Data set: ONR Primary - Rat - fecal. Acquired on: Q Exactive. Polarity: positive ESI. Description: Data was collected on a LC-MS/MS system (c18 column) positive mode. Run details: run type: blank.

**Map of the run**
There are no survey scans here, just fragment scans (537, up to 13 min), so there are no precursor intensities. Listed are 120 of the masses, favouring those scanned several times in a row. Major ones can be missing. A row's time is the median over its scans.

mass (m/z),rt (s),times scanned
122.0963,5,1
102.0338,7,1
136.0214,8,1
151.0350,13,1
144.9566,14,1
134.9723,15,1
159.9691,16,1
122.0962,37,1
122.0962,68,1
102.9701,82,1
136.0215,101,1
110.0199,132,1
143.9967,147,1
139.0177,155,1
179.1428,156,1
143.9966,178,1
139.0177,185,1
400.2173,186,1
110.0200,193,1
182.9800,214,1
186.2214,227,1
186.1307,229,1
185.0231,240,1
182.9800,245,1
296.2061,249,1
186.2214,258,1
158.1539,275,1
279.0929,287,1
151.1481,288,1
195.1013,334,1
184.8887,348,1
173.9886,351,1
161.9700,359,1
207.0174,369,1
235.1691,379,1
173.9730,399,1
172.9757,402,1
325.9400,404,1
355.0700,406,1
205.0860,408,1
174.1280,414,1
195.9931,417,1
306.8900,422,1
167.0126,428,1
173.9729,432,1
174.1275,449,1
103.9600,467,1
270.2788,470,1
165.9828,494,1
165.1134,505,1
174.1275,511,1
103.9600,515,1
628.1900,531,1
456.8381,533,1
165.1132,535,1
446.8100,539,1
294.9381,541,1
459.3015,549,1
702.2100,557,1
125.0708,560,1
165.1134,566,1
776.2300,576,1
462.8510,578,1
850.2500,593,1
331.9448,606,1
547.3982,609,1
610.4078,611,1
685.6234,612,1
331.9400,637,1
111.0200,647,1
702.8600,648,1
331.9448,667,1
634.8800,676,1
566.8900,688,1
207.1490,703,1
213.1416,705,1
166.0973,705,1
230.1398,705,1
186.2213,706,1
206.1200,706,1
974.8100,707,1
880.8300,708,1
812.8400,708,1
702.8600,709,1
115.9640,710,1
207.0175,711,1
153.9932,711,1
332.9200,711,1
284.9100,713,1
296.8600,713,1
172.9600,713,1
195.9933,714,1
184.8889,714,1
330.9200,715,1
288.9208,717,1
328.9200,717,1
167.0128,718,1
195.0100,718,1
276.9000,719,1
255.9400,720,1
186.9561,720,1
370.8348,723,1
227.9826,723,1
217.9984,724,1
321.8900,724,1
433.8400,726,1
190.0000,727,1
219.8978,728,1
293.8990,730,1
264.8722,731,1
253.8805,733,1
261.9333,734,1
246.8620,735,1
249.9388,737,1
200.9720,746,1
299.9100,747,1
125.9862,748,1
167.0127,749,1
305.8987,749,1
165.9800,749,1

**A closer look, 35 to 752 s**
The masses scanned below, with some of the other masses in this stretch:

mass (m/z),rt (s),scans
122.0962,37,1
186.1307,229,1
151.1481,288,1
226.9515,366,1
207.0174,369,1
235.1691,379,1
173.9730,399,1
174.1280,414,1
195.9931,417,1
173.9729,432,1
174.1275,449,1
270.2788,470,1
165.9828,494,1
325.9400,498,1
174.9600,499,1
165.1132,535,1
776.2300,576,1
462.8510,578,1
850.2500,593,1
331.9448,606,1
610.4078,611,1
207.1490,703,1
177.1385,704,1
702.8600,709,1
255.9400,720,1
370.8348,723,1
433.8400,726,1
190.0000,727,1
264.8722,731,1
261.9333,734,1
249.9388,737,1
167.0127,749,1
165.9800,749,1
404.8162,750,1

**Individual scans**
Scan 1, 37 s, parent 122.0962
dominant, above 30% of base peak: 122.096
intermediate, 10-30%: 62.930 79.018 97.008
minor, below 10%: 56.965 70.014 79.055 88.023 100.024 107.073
Tentative composition C8H12N+.

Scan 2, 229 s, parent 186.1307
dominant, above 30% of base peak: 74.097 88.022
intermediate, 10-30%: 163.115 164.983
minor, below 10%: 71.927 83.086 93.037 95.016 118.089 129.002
Ion formula C10H20NS+; adduct and structure open. This scan alone may not settle the call.
Fragment ions:
74.097: C4H12N+
83.086: C6H11+
88.022: C3H6NS+ (loss of C7H14)

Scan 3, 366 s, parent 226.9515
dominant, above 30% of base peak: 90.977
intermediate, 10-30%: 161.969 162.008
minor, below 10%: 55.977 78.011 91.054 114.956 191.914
Likely salt cluster ion.

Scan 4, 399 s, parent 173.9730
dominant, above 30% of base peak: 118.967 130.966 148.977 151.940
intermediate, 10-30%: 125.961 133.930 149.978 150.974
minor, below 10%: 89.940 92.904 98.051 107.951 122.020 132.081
Likely inorganic or metal-containing ion.

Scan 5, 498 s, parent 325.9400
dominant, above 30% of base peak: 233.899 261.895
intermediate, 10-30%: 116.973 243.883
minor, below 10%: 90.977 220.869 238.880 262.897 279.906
Likely inorganic or metal-containing ion.

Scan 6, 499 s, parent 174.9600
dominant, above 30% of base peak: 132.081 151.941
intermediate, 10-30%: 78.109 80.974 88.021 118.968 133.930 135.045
Likely inorganic or metal-containing ion.

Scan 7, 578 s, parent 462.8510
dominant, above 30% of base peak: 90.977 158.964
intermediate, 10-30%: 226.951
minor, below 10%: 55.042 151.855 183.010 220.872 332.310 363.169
Reads as salt cluster ion (C4H8O10Cl2Na6K+).

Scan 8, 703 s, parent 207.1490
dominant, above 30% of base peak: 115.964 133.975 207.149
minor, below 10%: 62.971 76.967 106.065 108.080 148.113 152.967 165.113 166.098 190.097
No confident match or formula.

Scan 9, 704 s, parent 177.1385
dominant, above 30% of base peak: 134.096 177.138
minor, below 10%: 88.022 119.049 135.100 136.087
Ion C11H17N2+, likely [M+H]+ of C11H16N2; structure open.
Structure candidates for C11H16N2 [M+H]+, most likely first:
20% 1-(3-Methylphenyl)piperazine, Cc1cccc(N2CCNCC2)c1
5% 1-(4-methylphenyl)piperazine, Cc1ccc(N2CCNCC2)cc1
3% Ortho-Methylphenylpiperazine, Cc1ccccc1N1CCNCC1
3% 1-methyl-3-phenylpiperazine, CN1CCNC(c2ccccc2)C1
69% none of these
Fragment ions:
134.096: C9H12N+ (loss of C2H5N)
177.138: precursor

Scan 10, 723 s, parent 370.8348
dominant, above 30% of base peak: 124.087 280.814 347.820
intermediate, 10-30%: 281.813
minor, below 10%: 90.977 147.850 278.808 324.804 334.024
Likely inorganic or metal-containing ion.

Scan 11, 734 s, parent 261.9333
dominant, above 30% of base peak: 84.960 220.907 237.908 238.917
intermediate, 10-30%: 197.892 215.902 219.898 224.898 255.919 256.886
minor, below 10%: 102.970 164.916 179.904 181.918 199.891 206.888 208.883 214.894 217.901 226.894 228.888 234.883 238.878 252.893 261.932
Likely inorganic or metal-containing ion.

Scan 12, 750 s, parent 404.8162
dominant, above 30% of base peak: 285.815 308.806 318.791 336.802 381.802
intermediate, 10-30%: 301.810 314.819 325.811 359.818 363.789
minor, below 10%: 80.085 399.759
Likely inorganic or metal-containing ion.

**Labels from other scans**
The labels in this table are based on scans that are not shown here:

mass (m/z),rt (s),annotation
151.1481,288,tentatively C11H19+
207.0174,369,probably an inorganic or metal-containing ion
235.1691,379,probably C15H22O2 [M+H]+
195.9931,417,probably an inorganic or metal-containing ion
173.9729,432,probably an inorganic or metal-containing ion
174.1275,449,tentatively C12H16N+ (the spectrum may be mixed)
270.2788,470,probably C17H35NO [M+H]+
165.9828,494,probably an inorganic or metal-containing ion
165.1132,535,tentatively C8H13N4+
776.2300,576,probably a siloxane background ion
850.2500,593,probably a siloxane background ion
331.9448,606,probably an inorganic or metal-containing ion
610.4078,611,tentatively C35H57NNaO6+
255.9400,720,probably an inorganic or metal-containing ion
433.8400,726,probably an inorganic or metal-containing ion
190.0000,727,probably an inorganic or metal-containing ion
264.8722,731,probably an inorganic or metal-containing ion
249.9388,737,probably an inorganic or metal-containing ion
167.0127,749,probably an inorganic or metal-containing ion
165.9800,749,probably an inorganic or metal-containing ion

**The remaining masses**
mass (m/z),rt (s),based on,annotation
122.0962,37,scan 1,tentatively C8H12N+
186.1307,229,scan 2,probably C10H20NS+
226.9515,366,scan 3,probably a salt cluster ion
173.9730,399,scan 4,probably an inorganic or metal-containing ion
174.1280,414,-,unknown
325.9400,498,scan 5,probably an inorganic or metal-containing ion
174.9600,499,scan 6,probably an inorganic or metal-containing ion
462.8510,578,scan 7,probably a salt cluster ion
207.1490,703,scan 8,unknown
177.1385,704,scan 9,probably C11H16N2 [M+H]+
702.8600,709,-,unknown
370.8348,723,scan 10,probably an inorganic or metal-containing ion
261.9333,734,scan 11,probably an inorganic or metal-containing ion
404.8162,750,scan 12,probably an inorganic or metal-containing ion